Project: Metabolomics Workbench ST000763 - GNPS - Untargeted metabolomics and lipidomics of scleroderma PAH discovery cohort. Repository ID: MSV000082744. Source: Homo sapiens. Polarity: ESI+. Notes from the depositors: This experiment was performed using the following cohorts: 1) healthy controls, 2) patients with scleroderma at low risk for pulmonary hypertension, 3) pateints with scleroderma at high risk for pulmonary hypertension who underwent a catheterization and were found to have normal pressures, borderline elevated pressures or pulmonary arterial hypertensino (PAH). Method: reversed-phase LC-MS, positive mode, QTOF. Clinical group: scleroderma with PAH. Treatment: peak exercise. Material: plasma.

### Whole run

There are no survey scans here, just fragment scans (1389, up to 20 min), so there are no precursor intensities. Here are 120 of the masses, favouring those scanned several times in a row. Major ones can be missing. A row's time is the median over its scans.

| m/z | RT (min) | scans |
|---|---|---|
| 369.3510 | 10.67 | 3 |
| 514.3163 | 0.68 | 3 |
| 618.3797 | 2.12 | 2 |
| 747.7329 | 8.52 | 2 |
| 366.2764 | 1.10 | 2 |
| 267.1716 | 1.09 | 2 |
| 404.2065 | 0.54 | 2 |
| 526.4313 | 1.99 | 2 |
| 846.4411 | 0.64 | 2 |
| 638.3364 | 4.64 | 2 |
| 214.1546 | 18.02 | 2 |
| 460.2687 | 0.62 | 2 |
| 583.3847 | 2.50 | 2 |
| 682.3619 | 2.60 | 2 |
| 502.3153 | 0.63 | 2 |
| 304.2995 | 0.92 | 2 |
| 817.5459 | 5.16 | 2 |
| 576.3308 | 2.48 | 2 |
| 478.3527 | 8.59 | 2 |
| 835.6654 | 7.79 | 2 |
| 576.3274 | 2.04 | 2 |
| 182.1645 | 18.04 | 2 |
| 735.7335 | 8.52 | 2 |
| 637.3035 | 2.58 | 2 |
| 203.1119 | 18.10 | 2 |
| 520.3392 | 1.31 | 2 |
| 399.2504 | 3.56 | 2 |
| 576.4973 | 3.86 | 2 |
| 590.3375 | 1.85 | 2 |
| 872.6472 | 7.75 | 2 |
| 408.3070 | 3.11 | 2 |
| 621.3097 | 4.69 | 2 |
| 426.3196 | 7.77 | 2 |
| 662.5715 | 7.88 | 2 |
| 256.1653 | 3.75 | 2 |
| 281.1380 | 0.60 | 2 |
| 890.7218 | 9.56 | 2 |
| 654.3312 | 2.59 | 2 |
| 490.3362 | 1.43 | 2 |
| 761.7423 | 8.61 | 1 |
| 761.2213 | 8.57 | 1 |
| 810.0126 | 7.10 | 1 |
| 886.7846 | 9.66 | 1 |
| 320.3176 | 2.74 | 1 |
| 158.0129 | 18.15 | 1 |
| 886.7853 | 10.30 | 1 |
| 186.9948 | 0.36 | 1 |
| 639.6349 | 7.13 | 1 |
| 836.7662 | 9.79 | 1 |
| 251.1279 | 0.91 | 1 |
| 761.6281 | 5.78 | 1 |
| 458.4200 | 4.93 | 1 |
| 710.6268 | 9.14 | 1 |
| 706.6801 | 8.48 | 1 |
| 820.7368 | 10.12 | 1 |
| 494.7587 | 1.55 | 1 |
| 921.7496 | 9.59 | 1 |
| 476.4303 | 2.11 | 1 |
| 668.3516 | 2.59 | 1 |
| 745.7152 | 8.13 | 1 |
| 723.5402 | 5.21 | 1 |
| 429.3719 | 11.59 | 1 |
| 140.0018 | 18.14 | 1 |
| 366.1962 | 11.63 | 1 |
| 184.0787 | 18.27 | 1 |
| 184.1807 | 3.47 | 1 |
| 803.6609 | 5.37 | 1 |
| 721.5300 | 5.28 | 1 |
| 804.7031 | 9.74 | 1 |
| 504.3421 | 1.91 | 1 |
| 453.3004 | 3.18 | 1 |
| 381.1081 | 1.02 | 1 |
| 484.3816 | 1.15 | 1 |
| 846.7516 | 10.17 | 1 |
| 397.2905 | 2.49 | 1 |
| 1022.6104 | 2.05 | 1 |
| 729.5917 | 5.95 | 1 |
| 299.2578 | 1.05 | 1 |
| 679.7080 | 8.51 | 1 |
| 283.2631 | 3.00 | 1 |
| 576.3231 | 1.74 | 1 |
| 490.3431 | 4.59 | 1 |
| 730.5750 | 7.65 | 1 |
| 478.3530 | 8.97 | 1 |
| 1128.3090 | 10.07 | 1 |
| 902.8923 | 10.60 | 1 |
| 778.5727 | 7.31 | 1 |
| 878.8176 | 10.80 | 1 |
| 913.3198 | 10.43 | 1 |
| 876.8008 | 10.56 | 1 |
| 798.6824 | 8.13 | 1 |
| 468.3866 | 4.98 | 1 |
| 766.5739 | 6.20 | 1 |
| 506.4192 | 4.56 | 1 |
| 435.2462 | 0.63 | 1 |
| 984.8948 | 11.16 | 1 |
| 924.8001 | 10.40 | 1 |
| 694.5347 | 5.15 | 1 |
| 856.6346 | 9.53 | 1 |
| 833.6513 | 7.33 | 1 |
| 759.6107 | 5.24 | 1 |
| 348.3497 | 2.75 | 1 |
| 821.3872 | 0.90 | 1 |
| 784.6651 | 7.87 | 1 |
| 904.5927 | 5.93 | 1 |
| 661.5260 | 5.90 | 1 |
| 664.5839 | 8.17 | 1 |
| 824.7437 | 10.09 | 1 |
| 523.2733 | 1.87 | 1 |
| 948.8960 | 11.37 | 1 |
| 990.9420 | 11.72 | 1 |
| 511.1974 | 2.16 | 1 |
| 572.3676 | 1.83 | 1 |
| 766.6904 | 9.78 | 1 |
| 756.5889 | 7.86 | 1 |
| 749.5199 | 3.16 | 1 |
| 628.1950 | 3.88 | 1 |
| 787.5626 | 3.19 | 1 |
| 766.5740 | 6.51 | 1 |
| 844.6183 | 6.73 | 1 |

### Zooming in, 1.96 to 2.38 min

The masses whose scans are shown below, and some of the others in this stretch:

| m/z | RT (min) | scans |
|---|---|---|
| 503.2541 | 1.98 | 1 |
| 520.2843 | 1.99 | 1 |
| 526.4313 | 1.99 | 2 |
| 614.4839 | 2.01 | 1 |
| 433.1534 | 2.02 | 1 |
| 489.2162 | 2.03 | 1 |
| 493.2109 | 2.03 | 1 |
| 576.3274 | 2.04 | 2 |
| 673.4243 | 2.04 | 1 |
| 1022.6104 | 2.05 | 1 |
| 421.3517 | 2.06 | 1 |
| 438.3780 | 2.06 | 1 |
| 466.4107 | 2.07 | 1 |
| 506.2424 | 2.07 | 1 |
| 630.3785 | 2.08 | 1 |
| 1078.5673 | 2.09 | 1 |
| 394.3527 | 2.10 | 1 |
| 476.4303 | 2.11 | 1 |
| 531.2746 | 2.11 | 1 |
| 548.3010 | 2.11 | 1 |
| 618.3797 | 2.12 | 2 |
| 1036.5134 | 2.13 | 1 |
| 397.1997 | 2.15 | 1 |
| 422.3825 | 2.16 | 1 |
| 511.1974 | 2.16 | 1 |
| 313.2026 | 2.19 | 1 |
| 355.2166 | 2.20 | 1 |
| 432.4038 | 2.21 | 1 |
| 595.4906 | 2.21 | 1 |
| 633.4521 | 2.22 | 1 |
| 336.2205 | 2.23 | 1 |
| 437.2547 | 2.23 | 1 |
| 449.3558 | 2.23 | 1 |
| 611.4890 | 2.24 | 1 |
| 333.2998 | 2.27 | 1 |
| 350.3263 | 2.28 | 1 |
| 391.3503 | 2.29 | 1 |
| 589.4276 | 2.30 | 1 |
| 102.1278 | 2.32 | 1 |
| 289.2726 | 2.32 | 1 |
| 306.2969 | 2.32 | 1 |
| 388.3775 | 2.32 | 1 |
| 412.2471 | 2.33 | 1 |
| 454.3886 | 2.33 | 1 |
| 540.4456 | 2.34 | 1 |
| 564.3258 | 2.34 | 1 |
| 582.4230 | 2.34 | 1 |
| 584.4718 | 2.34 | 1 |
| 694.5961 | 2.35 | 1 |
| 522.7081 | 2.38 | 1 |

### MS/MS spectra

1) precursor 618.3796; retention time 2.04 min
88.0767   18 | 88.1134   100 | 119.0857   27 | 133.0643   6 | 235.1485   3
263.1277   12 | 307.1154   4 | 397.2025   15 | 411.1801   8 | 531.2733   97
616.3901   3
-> Fragments with one fitting formula: 119.0857 C9H11+, 88.0767 C4H10NO+. Formula: undetermined. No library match.

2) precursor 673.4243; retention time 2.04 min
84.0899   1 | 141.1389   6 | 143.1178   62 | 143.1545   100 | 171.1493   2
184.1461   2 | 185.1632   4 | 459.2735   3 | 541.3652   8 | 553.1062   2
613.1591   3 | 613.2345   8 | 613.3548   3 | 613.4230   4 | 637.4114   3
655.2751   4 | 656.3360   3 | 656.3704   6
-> Fragments with one fitting formula: 143.1545 C8H19N2+, 141.1389 C8H17N2+. Formula: undetermined. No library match.

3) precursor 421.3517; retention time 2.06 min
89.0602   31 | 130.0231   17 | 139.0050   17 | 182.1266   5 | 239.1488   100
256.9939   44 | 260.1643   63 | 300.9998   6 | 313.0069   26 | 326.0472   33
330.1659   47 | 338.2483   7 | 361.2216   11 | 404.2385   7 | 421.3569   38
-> Tentative composition C23H49O6+.

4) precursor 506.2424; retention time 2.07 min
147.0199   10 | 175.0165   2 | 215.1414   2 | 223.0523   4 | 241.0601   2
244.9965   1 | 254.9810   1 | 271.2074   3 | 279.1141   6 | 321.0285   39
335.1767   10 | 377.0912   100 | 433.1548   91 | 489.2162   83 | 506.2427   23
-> Ion C23H42NO7P2+, likely [M+NH4]+ of C23H38O7P2; structure open.
Candidates for C23H38O7P2 [M+NH4]+, with the chance of each:
- CC(C)(C)c1cc(C(C)(C)C)c(OP2OCC3(CO2)COP(=O)(O)OC3)c(C(C)(C)C)c1 (in silico): 18%
- other: 82%
Peaks:
- 506.2427 precursor
- 489.2162 C23H39O7P2+ (NH3 lost)
- 433.1548 C19H31O7P2+ (C4H11N lost)
- 377.0912 C15H23O7P2+ (C8H19N lost)
- 321.0285 C11H15O7P2+ (C12H27N lost)
- 223.0523 C11H12O3P+
- 147.0199 C5H8O3P+

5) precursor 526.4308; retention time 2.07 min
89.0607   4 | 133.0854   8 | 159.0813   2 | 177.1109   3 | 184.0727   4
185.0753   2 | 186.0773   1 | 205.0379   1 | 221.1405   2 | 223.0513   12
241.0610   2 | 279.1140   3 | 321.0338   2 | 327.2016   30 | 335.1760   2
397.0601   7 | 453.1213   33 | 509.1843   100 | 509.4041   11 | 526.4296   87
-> Ion C27H60NO8+, likely [M+NH4]+ of C27H56O8; structure open.

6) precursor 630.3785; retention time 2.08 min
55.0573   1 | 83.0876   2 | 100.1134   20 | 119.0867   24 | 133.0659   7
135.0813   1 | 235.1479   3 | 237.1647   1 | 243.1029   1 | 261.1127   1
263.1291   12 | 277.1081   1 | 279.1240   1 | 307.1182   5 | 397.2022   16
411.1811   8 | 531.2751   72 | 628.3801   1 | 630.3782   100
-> Fragments with one fitting formula: 119.0867 C9H11+. Formula candidates: C39H52NO6+ 0.24. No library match.

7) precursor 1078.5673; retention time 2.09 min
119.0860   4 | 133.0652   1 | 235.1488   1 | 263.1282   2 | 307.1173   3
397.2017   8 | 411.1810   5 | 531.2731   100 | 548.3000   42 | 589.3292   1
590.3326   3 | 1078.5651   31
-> Tentative composition C66H80NO12+. Another ion of the same compound would help confirm this. Some main peaks are unassigned, so the spectrum may be mixed.

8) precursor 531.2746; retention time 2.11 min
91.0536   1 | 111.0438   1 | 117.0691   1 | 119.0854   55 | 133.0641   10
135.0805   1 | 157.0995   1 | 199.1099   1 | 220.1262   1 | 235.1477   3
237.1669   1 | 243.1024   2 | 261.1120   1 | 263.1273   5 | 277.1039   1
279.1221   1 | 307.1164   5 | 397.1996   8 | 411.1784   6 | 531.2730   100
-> Tentative composition C33H39O6+. Another ion of the same compound would help confirm this.
Peaks:
- 531.2730 precursor
- 411.1784 C24H27O6+ (C9H12 lost)
- 397.1996 C24H29O5+ (C9H10O lost)
- 307.1164 C16H19O6+
- 263.1273 C15H19O4+
- 235.1477 C18H19+
- 133.0641 C9H9O+
- 119.0854 C9H11+

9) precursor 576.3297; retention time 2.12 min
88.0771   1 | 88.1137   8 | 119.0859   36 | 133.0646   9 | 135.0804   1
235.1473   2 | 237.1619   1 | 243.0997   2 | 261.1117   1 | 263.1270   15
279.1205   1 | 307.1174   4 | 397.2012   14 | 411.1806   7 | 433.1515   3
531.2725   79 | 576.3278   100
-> Mass differences fit C2H7N to 531.2725. Fragments with one fitting formula: 119.0859 C9H11+. Formula candidates: C28H51NO9P+ 0.39. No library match.

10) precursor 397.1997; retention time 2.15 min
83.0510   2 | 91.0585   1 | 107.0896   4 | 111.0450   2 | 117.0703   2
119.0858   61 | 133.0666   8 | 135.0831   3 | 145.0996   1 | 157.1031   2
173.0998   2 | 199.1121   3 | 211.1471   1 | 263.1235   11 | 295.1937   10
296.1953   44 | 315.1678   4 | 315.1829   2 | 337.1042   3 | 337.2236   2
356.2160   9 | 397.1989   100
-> Tentative composition C24H29O5+. A better scan would help confirm this.

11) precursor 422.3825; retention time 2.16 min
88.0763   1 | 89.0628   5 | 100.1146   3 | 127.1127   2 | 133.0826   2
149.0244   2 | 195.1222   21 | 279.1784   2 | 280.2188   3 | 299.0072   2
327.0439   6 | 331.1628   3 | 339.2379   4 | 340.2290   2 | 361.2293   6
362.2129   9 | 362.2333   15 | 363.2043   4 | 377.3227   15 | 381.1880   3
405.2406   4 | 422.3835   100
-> Tentative composition C23H52NO5+. A better scan would help confirm this.

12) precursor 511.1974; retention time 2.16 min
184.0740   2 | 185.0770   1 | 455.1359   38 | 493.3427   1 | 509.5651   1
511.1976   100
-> Ion C23H38NaO7P2+, likely [M+Na]+ of C23H38O7P2; structure open. Another ion of the same compound would help confirm this.
Peaks:
- 511.1976 precursor
- 455.1359 C19H30NaO7P2+ (C4H8 lost)

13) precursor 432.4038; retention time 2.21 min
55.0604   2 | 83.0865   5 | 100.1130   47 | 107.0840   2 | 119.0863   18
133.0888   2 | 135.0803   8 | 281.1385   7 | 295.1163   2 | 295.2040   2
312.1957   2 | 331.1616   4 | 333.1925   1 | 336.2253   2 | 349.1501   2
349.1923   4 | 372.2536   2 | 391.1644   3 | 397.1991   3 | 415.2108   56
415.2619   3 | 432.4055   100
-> Fragments with one fitting formula: 119.0863 C9H11+, 100.1130 C6H14N+, 83.0865 C6H11+. Formula: undetermined. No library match.

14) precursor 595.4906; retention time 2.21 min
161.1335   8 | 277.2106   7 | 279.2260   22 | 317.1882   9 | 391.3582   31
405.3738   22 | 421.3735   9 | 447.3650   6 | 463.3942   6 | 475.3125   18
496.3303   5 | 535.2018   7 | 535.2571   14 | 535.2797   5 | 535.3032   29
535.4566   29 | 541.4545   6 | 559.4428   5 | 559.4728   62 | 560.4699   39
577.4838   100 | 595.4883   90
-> Tentative composition C36H67O6+. A better scan would help confirm this.
Peaks:
- 595.4883 precursor
- 577.4838 C36H65O5+ (H2O lost)
- 559.4728 C36H63O4+ (2 H2O lost)
- 463.3942 C33H51O+
- 405.3738 C27H49O2+ (C9H18O4 lost)
- 391.3582 C26H47O2+
- 161.1335 C12H17+

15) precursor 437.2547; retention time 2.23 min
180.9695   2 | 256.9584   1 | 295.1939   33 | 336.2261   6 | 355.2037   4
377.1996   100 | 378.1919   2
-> Tentative composition C25H33N4O3+.

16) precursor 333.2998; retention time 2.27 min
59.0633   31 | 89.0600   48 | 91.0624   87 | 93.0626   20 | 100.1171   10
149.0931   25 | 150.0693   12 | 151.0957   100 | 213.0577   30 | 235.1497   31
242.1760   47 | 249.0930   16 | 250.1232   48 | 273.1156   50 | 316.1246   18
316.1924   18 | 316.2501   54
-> The ion is C19H41O4+. A better scan would help confirm this.

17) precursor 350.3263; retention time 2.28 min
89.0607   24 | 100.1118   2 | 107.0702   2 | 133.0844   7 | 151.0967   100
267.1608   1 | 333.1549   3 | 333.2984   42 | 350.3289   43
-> [M+NH4]+ of C19H40O4; a weak lead is 2-[2-(2-tridecoxyethoxy)ethoxy]ethanol, CCCCCCCCCCCCCOCCOCCOCCO or something close to it. Likely class: Organooxygen compounds.
Peaks:
- 350.3289 precursor
- 333.2984 C19H41O4+ (NH3 lost)
- 151.0967 C6H15O4+ (C13H29N lost)

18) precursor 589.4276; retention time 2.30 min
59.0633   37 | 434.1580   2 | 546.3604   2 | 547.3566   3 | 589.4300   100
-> The ion is C30H62NaO9+. Another ion of the same compound would help confirm this.

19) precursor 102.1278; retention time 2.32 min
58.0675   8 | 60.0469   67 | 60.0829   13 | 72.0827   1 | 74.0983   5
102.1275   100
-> Tentative composition C6H16N+.

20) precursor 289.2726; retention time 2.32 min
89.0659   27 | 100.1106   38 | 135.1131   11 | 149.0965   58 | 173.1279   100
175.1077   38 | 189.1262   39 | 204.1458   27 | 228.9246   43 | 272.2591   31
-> Tentative composition C17H37O3+. A better scan would help confirm this.

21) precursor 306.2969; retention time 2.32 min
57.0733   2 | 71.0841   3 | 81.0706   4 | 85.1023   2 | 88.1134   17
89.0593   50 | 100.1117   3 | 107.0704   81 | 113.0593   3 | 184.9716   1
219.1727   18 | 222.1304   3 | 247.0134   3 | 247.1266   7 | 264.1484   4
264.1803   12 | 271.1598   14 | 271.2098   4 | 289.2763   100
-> Fragments with one fitting formula: 89.0593 C4H9O2+. Possible markers: 89.0593 (polyethylene glycol unit). Formula: undetermined. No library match.

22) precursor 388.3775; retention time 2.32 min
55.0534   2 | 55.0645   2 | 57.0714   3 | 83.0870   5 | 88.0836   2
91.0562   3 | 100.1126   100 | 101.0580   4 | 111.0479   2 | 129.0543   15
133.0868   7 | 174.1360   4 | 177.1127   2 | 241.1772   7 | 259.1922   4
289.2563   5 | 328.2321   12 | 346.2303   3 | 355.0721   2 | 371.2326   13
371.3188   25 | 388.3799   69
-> Fragments with one fitting formula: 133.0868 C6H13O3+, 100.1126 C6H14N+. Formula candidates: C23H50NO3+ 0.33. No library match.

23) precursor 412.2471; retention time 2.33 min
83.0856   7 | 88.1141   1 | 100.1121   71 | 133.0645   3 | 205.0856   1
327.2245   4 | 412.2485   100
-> Formula candidates: C25H34NO4+ 0.84. The first would be C25H33NO4 as [M+H]+. Under C25H34NO4+: assigned ions: 133.0645 C9H9O+, 100.1121 C6H14N+, 83.0856 C6H11+. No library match.

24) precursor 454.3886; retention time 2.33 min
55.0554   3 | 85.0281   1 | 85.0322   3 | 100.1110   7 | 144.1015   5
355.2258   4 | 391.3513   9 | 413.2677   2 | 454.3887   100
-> Tentative composition C27H52NO4+. This spectrum alone may not be enough to confirm it.

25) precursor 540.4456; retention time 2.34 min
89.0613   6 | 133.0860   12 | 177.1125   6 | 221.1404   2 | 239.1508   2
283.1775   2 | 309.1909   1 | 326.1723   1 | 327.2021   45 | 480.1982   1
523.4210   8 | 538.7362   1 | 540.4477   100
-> Ion C28H62NO8+, likely [M+NH4]+ of C28H58O8; structure open.
Candidates for C28H58O8 [M+NH4]+, with the chance of each:
- CCCCCCCCCCCCCCOCCOCCOCCOCCOCCOCCOCCO: 26%
- CCCCCCCCCCCCC(C)OCCOCCOCCOCCOCCOCCOCCO (in silico): 6%
- other: 68%
Peaks:
- 540.4477 precursor
- 523.4210 C28H59O8+ (NH3 lost)
- 327.2021 C14H31O8+

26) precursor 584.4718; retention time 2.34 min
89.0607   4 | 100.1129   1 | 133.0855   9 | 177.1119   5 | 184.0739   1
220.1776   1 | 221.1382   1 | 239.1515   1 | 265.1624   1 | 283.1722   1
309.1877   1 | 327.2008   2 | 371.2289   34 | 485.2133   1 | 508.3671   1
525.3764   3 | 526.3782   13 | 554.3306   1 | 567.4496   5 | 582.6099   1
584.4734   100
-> [M+NH4]+ of C30H62O9; a weak lead is CCCCCCCCCCCCCCOCCOCCOCCOCCOCCOCCOCCOCCO or something close to it.
Candidates for C30H62O9 [M+NH4]+, with the chance of each:
- CCCCCCCCCCCCCCOCCOCCOCCOCCOCCOCCOCCOCCO: 39%
- CCCCCCCCCCCCC(C)OCCOCCOCCOCCOCCOCCOCCOCCO (in silico): 5%
- other: 56%
Peaks:
- 584.4734 precursor
- 567.4496 C30H63O9+ (NH3 lost)
- 371.2289 C16H35O9+
- 327.2008 C14H31O8+
- 177.1119 C8H17O4+
- 133.0855 C6H13O3+
- 89.0607 C4H9O2+

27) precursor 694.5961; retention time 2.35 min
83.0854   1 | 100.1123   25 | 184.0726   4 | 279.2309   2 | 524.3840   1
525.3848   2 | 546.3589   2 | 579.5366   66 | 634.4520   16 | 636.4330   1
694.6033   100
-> Fragments with one fitting formula: 100.1123 C6H14N+. Formula candidates: C42H80NO6+ 0.63. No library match.

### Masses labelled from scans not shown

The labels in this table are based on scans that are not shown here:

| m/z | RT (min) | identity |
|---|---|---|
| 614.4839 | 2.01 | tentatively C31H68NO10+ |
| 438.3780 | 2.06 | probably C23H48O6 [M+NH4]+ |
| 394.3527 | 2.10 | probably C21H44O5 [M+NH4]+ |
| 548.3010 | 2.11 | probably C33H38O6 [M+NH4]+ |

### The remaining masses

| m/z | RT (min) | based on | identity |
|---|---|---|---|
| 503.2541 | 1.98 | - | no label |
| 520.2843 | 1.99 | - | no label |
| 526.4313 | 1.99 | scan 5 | probably C27H56O8 [M+NH4]+ |
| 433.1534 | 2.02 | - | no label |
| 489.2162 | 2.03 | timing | probably [M+H]+ of the molecule that gives 506.2424 (C23H38O7P2) |
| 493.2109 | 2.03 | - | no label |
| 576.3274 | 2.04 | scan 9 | no label |
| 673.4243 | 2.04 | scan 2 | no label |
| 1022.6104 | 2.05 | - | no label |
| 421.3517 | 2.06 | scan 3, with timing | probably [M+H]+ of the molecule that gives 438.3780 (C23H48O6) |
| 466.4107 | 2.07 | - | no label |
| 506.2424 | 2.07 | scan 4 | probably C23H38O7P2 [M+NH4]+ |
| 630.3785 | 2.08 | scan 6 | no label |
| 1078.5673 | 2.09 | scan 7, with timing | probably [2M+NH4]+ of the molecule that gives 548.3010 (C33H38O6) |
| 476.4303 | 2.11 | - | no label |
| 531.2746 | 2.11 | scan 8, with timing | probably [M+H]+ of the molecule that gives 548.3010 (C33H38O6) |
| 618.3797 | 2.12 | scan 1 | no label |
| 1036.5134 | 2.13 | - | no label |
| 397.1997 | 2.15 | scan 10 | tentatively C24H29O5+ |
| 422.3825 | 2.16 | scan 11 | tentatively C23H52NO5+ |
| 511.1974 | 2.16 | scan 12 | probably C23H38O7P2 [M+Na]+ |
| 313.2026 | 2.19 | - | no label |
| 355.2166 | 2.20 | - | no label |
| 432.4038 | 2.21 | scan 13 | no label |
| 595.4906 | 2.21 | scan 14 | tentatively C36H67O6+ |
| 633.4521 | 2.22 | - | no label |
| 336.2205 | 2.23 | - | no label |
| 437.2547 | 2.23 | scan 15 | tentatively C25H33N4O3+ |
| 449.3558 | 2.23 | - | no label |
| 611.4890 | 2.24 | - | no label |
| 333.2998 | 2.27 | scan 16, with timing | probably [M+H]+ of the molecule that gives 350.3263 (tentatively 2-[2-(2-tridecoxyethoxy)ethoxy]ethanol or an isomer), usually a lab contaminant |
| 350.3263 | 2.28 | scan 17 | tentatively 2-[2-(2-tridecoxyethoxy)ethoxy]ethanol or an isomer, C19H40O4 [M+NH4]+, usually a lab contaminant |
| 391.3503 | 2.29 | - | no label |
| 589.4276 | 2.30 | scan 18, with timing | probably [M+Na]+ of the molecule that gives 584.4718 (tentatively CCCCCCCCCCCCCCOCCOCCOCCOCCOCCOCCOCCOCCO or an isomer), usually a lab contaminant |
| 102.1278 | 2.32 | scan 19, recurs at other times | tentatively C6H16N+ (perhaps background, or a peak's tail) |
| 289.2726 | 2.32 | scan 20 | tentatively C17H37O3+ |
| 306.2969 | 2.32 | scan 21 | no label |
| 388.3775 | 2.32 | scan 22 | no label |
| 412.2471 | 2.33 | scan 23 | no label |
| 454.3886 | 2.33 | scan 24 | tentatively C27H52NO4+ |
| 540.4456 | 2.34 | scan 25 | probably C28H58O8 [M+NH4]+, in a PEG-type series, so probably a contaminant |
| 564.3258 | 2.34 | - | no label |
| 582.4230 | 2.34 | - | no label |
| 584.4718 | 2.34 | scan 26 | tentatively CCCCCCCCCCCCCCOCCOCCOCCOCCOCCOCCOCCOCCO or an isomer, C30H62O9 [M+NH4]+, usually a lab contaminant |
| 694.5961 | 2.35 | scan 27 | no label |
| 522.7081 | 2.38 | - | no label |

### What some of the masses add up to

- At 2.06 min, 2 masses probably come from one molecule, C23H48O6: 438.3780 [M+NH4]+ and 421.3517 [M+H]+.
- At 2.07 min, 2 masses probably come from one molecule, C23H38O7P2: 506.2424 [M+NH4]+ and 489.2162 [M+H]+.
- At 2.11 min, 3 masses probably come from one molecule, C33H38O6: 548.3010 [M+NH4]+, 531.2746 [M+H]+ and 1078.5673 [2M+NH4]+.
- At 2.28 min, 2 masses probably come from one molecule, tentatively 2-[2-(2-tridecoxyethoxy)ethoxy]ethanol or an isomer (C19H40O4), usually a lab contaminant: 350.3263 [M+NH4]+ and 333.2998 [M+H]+.
- At 2.34 min, 2 masses probably come from one molecule, tentatively CCCCCCCCCCCCCCOCCOCCOCCOCCOCCOCCOCCOCCO or an isomer (C30H62O9), usually a lab contaminant: 584.4718 [M+NH4]+ and 589.4276 [M+Na]+.